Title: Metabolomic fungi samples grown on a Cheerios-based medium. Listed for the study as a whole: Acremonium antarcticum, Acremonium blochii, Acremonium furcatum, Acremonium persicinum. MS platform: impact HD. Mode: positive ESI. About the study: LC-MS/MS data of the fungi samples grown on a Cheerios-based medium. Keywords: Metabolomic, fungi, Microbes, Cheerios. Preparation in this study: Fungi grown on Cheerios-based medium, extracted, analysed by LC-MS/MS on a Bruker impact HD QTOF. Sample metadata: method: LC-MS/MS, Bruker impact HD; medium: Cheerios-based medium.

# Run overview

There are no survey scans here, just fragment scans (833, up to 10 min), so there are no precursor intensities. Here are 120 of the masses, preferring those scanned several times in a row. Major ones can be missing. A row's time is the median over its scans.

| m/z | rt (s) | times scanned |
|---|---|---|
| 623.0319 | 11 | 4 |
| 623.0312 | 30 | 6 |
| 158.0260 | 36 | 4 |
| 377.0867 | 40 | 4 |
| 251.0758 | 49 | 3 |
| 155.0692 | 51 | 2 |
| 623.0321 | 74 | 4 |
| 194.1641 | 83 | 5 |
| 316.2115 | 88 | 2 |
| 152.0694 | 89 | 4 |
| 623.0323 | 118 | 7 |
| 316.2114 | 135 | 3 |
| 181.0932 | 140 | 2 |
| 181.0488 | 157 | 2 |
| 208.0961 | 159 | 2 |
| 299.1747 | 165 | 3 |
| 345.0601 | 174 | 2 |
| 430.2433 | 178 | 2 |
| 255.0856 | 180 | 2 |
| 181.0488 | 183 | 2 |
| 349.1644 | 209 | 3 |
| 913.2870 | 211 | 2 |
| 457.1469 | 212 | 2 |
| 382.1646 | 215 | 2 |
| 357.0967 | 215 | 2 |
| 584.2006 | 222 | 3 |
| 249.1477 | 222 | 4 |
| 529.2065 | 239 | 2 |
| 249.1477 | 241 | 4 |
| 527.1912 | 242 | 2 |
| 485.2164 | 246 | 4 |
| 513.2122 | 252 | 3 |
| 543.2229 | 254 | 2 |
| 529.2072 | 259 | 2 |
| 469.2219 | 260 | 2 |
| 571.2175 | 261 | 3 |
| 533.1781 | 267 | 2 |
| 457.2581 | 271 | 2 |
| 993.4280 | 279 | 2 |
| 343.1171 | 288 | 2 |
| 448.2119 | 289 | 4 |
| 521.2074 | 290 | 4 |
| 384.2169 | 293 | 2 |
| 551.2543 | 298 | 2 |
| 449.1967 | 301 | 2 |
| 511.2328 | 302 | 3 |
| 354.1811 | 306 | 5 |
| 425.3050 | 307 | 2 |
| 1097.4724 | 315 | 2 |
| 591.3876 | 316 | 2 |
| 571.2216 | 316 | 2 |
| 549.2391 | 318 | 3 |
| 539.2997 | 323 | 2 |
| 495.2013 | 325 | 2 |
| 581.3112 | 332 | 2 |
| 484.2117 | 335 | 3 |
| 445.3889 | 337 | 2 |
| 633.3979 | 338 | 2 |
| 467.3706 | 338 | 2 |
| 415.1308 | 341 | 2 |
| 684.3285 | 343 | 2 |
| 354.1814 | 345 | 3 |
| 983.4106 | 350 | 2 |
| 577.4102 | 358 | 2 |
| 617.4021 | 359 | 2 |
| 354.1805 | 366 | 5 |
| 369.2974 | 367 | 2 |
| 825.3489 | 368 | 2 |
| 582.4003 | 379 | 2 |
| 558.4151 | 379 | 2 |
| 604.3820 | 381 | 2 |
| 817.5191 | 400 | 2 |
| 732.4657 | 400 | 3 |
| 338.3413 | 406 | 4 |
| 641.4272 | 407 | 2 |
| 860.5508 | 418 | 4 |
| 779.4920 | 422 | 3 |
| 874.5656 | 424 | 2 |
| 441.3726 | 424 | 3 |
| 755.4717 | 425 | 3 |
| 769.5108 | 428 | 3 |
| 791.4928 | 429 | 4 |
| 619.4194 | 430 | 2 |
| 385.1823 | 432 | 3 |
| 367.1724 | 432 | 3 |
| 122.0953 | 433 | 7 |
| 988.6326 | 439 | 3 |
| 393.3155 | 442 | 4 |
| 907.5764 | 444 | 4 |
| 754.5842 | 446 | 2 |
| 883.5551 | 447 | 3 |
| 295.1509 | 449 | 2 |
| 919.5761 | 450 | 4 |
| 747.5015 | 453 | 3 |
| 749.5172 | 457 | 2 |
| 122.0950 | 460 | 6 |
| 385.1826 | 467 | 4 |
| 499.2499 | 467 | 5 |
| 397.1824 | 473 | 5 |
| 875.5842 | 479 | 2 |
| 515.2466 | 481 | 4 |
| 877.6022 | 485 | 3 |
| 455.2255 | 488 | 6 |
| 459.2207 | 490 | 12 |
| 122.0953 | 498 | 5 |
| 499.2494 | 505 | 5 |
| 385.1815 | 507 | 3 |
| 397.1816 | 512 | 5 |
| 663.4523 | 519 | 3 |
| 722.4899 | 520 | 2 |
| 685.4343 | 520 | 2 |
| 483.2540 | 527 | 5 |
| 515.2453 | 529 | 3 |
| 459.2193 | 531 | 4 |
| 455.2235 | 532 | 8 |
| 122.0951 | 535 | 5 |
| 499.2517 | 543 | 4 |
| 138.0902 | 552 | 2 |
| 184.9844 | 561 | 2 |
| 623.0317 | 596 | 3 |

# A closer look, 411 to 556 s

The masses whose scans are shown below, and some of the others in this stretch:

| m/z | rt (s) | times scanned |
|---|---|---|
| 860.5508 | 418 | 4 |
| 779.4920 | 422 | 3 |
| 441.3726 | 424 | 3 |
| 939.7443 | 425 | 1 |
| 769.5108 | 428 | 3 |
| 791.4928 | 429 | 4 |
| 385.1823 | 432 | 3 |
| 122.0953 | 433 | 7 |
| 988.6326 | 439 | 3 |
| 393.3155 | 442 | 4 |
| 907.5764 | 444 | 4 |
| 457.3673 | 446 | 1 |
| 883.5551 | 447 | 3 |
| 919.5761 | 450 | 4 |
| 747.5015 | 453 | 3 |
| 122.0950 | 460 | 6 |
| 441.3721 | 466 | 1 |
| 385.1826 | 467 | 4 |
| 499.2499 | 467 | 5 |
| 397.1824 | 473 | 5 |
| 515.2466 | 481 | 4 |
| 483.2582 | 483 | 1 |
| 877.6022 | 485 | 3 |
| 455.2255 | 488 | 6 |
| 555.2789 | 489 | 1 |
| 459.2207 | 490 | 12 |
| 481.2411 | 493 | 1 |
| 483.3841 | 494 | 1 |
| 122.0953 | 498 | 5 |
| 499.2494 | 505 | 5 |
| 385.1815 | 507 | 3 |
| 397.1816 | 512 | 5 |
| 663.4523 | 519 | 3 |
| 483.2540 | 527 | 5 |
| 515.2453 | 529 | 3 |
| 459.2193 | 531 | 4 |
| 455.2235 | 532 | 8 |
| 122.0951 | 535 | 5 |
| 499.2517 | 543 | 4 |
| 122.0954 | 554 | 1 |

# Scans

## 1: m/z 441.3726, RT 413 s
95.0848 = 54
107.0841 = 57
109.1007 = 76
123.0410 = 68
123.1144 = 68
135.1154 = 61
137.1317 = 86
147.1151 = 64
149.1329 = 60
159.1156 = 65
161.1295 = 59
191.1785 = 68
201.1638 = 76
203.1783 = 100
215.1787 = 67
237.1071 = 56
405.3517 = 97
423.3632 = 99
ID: The ion is C30H49O2+. Likely class: Prenol lipids.
Annotated peaks: m/z 95.0848 C7H11+ | m/z 107.0841 C8H11+ | m/z 109.1007 C8H13+ | m/z 135.1154 C10H15+ | m/z 137.1317 C10H17+ | m/z 147.1151 C11H15+ | m/z 159.1156 C12H15+ | m/z 191.1785 C14H23+ | m/z 203.1783 C15H23+ | m/z 215.1787 C16H23+

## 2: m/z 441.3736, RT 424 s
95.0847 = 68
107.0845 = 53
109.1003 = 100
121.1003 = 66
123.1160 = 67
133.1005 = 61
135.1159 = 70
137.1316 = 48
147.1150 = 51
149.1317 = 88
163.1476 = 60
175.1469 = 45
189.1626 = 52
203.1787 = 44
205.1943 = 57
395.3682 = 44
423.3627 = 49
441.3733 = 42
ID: Ion formula probably C30H49O2+. Likely class: Prenol lipids.
Annotated peaks: m/z 95.0847 C7H11+ | m/z 107.0845 C8H11+ | m/z 109.1003 C8H13+ | m/z 121.1003 C9H13+ | m/z 123.1160 C9H15+ | m/z 133.1005 C10H13+ | m/z 135.1159 C10H15+ | m/z 137.1316 C10H17+ | m/z 147.1150 C11H15+ | m/z 149.1317 C11H17+ | m/z 163.1476 C12H19+ | m/z 175.1469 C13H19+ | m/z 189.1626 C14H21+ | m/z 203.1787 C15H23+ | m/z 205.1943 C15H25+ | m/z 441.3733 C30H49O2+ precursor

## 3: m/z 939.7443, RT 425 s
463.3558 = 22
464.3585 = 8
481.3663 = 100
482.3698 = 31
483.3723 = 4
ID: Ion formula probably C60H100NaO6+.
Annotated peaks: m/z 463.3558 C32H47O2+ | m/z 481.3663 C32H49O3+

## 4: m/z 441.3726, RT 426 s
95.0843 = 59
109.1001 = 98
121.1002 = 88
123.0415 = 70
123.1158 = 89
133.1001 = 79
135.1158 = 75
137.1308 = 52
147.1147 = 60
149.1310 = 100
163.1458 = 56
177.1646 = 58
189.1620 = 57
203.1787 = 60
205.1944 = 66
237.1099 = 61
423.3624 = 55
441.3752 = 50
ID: Tentative formulas, best first: C30H49O2+ 0.89. Assuming C30H49O2+: fragment formulas: 205.1944 C15H25+, 203.1787 C15H23+, 189.1620 C14H21+, 163.1458 C12H19+, 149.1310 C11H17+, 147.1147 C11H15+, 137.1308 C10H17+, 135.1158 C10H15+, 133.1001 C10H13+, 123.1158 C9H15+, 121.1002 C9H13+, 109.1001 C8H13+, 95.0843 C7H11+. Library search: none.

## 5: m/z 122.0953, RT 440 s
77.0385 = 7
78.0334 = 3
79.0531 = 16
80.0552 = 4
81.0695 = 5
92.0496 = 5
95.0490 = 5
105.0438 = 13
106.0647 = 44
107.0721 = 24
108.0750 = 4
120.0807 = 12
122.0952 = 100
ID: C8H12N+; most likely C8H11N as [M+H]+. No structure assigned.
Candidates for C8H11N [M+H]+, with the chance of each: 2,4,6-Trimethylpyridine, Cc1cc(C)nc(C)c1, p=0.21 | 3,5-Xylidine, Cc1cc(C)cc(N)c1, p=0.04 | 2,3-Xylidine, Cc1cccc(N)c1C, p=0.03 | 2,4-Dimethylaniline, Cc1ccc(N)c(C)c1, p=0.03 | not listed, p=0.69
Annotated peaks: m/z 77.0385 C6H5+ | m/z 78.0334 C5H4N+ | m/z 79.0531 C6H7+ | m/z 81.0695 C6H9+ | m/z 92.0496 C6H6N+ | m/z 106.0647 C7H8N+ | m/z 107.0721 C7H9N+• | m/z 122.0952 C8H12N+ precursor

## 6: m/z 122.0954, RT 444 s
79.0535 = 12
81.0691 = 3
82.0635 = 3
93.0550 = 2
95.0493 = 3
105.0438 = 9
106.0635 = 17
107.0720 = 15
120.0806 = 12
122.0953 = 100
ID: C8H12N+; most likely C8H11N as [M+H]+. No structure assigned.
Candidates for C8H11N [M+H]+, with the chance of each: 2,4,6-Trimethylpyridine, Cc1cc(C)nc(C)c1, p=0.21 | 3,5-Xylidine, Cc1cc(C)cc(N)c1, p=0.04 | 2,3-Xylidine, Cc1cccc(N)c1C, p=0.03 | 2,4-Dimethylaniline, Cc1ccc(N)c(C)c1, p=0.03 | not listed, p=0.69
Annotated peaks: m/z 79.0535 C6H7+ | m/z 81.0691 C6H9+ | m/z 82.0635 C5H8N+ | m/z 106.0635 C7H8N+ | m/z 107.0720 C7H9N+• | m/z 122.0953 C8H12N+ precursor

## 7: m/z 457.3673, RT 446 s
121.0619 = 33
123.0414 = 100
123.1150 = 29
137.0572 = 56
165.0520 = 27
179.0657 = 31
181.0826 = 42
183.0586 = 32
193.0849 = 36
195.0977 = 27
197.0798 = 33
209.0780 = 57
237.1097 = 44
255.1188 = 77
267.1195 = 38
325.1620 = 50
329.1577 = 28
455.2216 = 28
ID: Ion formula probably C30H49O3+. Much of the strong signal is not assigned to this ion.

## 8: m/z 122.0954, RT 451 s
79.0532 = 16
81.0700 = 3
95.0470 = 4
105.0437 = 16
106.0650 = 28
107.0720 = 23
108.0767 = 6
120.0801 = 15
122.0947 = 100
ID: C8H12N+; most likely C8H11N as [M+H]+. No structure assigned.
Candidates for C8H11N [M+H]+, with the chance of each: 2,4,6-Trimethylpyridine, Cc1cc(C)nc(C)c1, p=0.21 | 3,5-Xylidine, Cc1cc(C)cc(N)c1, p=0.04 | 2,3-Xylidine, Cc1cccc(N)c1C, p=0.03 | 2,4-Dimethylaniline, Cc1ccc(N)c(C)c1, p=0.03 | not listed, p=0.69
Annotated peaks: m/z 79.0532 C6H7+ | m/z 81.0700 C6H9+ | m/z 106.0650 C7H8N+ | m/z 107.0720 C7H9N+• | m/z 122.0947 C8H12N+ precursor

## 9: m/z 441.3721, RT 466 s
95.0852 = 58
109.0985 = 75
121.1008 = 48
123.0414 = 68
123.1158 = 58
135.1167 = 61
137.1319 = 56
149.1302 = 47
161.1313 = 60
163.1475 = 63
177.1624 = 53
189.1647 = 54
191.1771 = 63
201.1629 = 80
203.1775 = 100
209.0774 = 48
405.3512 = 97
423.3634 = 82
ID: The ion is C30H49O2+. Likely class: Prenol lipids.
Annotated peaks: m/z 95.0852 C7H11+ | m/z 121.1008 C9H13+ | m/z 123.1158 C9H15+ | m/z 135.1167 C10H15+ | m/z 137.1319 C10H17+ | m/z 149.1302 C11H17+ | m/z 161.1313 C12H17+ | m/z 163.1475 C12H19+ | m/z 177.1624 C13H21+ | m/z 191.1771 C14H23+ | m/z 201.1629 C15H21+ | m/z 203.1775 C15H23+

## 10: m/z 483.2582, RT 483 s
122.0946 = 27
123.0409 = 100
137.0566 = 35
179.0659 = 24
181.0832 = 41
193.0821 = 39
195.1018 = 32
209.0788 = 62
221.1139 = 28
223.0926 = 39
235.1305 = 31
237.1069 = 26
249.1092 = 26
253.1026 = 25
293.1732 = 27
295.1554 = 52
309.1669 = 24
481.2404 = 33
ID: Small ions: 122.0946 C8H12N+. No confident formula. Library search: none.

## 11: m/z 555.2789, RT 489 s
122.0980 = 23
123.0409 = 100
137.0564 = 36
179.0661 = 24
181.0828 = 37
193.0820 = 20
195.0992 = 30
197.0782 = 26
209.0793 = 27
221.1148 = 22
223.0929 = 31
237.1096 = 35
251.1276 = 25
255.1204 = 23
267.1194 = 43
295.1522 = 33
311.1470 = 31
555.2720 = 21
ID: Ion formula probably C26H44NaO11+. This scan alone may not settle the call.
Annotated peaks: m/z 123.0409 C5H8NaO2+ | m/z 137.0564 C6H10NaO2+ | m/z 179.0661 C8H12NaO3+ | m/z 181.0828 C8H14NaO3+ | m/z 193.0820 C9H14NaO3+ | m/z 195.0992 C11H15O3+ | m/z 197.0782 C10H13O4+ | m/z 209.0793 C11H13O4+ | m/z 221.1148 C13H17O3+ | m/z 223.0929 C10H16NaO4+ | m/z 237.1096 C13H17O4+ | m/z 255.1204 C13H19O5+ | m/z 295.1522 C16H23O5+ | m/z 311.1470 C16H23O6+ | m/z 555.2720 C26H44NaO11+ precursor

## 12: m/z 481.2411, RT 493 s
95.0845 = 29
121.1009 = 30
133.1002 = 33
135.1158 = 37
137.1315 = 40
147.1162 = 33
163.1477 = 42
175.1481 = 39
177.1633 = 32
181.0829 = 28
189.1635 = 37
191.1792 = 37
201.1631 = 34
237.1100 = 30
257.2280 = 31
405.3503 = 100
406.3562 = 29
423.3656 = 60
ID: Small ions: 163.1477 C12H19+, 147.1162 C11H15+, 137.1315 C10H17+, 135.1158 C10H15+, 133.1002 C10H13+, 121.1009 C9H13+, 95.0845 C7H11+. No confident formula. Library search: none.

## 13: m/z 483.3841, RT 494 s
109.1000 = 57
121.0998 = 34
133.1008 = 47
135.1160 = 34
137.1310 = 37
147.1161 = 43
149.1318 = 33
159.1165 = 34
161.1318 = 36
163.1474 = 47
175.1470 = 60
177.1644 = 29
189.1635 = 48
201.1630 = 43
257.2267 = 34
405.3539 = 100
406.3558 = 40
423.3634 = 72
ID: C32H51O3+; most likely C32H50O3 as [M+H]+. No structure assigned. Likely class: Prenol lipids.
Annotated peaks: m/z 109.1000 C8H13+ | m/z 121.0998 C9H13+ | m/z 133.1008 C10H13+ | m/z 135.1160 C10H15+ | m/z 137.1310 C10H17+ | m/z 147.1161 C11H15+ | m/z 149.1318 C11H17+ | m/z 161.1318 C12H17+ | m/z 163.1474 C12H19+ | m/z 175.1470 C13H19+ | m/z 201.1630 C15H21+

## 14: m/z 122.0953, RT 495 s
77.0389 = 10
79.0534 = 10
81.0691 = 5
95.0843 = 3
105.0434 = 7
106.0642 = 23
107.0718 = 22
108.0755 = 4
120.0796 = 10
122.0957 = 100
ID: C8H12N+; most likely C8H11N as [M+H]+. No structure assigned.
Candidates for C8H11N [M+H]+, with the chance of each: 2,4,6-Trimethylpyridine, Cc1cc(C)nc(C)c1, p=0.21 | 3,5-Xylidine, Cc1cc(C)cc(N)c1, p=0.04 | 2,3-Xylidine, Cc1cccc(N)c1C, p=0.03 | 2,4-Dimethylaniline, Cc1ccc(N)c(C)c1, p=0.03 | not listed, p=0.69
Annotated peaks: m/z 77.0389 C6H5+ | m/z 79.0534 C6H7+ | m/z 81.0691 C6H9+ | m/z 95.0843 C7H11+ | m/z 106.0642 C7H8N+ | m/z 107.0718 C7H9N+• | m/z 122.0957 C8H12N+ precursor

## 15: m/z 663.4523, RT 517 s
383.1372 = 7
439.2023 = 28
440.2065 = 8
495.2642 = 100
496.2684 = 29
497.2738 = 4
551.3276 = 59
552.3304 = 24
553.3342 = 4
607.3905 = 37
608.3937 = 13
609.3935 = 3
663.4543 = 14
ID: Neutral formula C42H63O4P ([M+H]+); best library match Tris(2,4-di-tert-butylphenyl)phosphate, SMILES CC(C)(C)c1ccc(OP(=O)(Oc2ccc(C(C)(C)C)cc2C(C)(C)C)Oc2ccc(C(C)(C)C)cc2C(C)(C)C)c(C(C)(C)C)c1. (Organic phosphoric acids and derivatives).
Annotated peaks: m/z 383.1372 C22H24O4P+ | m/z 439.2023 C26H32O4P+ | m/z 495.2642 C30H40O4P+ | m/z 663.4543 C42H64O4P+ precursor

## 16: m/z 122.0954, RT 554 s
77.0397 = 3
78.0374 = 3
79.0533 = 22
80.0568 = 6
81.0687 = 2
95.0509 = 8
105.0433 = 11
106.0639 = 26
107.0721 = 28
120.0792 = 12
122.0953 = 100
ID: Level 3: related to the [M+H]+ ion of 3,5-Dimethylpyridine, Cc1cncc(C)c1, with +CH2 (+14.0157 Da). Likely C8H11N, observed as [M+H]+. Probably one more CH2 (methylated form or homolog); the site is not known. The link is tentative.
Annotated peaks: m/z 79.0533 C6H7+ | m/z 81.0687 C6H9+ | m/z 106.0639 C7H8N+ | m/z 107.0721 C7H9N+• | m/z 122.0953 C8H12N+ precursor

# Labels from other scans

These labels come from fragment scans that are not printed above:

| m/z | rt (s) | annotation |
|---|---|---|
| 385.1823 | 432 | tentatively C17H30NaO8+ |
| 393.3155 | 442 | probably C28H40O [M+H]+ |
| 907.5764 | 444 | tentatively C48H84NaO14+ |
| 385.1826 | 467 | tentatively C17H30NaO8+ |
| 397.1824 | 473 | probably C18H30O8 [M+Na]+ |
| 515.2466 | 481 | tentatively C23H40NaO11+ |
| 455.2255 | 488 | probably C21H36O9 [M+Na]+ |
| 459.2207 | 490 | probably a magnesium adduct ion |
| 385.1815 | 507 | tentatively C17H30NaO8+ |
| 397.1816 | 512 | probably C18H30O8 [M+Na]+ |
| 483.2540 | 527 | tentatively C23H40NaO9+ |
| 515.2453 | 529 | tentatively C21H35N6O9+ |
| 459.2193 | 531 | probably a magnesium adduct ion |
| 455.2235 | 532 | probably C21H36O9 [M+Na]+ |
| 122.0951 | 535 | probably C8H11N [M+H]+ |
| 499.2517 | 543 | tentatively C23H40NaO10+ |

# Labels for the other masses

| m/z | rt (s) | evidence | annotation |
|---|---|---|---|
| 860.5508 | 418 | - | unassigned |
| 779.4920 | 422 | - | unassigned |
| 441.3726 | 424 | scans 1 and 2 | C30H49O2+ |
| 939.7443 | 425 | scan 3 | tentatively C60H100NaO6+ |
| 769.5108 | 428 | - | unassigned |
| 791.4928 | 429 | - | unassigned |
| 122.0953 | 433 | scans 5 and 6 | probably C8H11N [M+H]+ |
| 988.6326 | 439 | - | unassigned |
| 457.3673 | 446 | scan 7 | tentatively C30H49O3+ (the spectrum may be mixed) |
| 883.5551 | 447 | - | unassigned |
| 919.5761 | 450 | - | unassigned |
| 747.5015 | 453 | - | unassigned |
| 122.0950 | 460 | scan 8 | probably C8H11N [M+H]+ |
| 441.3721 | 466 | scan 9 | C30H49O2+ |
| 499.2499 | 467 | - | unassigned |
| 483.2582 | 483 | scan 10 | unassigned |
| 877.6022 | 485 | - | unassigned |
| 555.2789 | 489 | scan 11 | tentatively C26H44NaO11+ |
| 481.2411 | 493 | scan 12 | unassigned |
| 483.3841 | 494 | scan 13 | probably C32H50O3 [M+H]+ |
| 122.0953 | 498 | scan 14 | probably C8H11N [M+H]+ |
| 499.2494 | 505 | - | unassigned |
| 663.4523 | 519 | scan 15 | putatively Tris(2,4-di-tert-butylphenyl)phosphate, C42H63O4P [M+H]+, usually a lab contaminant |
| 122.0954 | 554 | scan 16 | probably C8H11N [M+H]+ |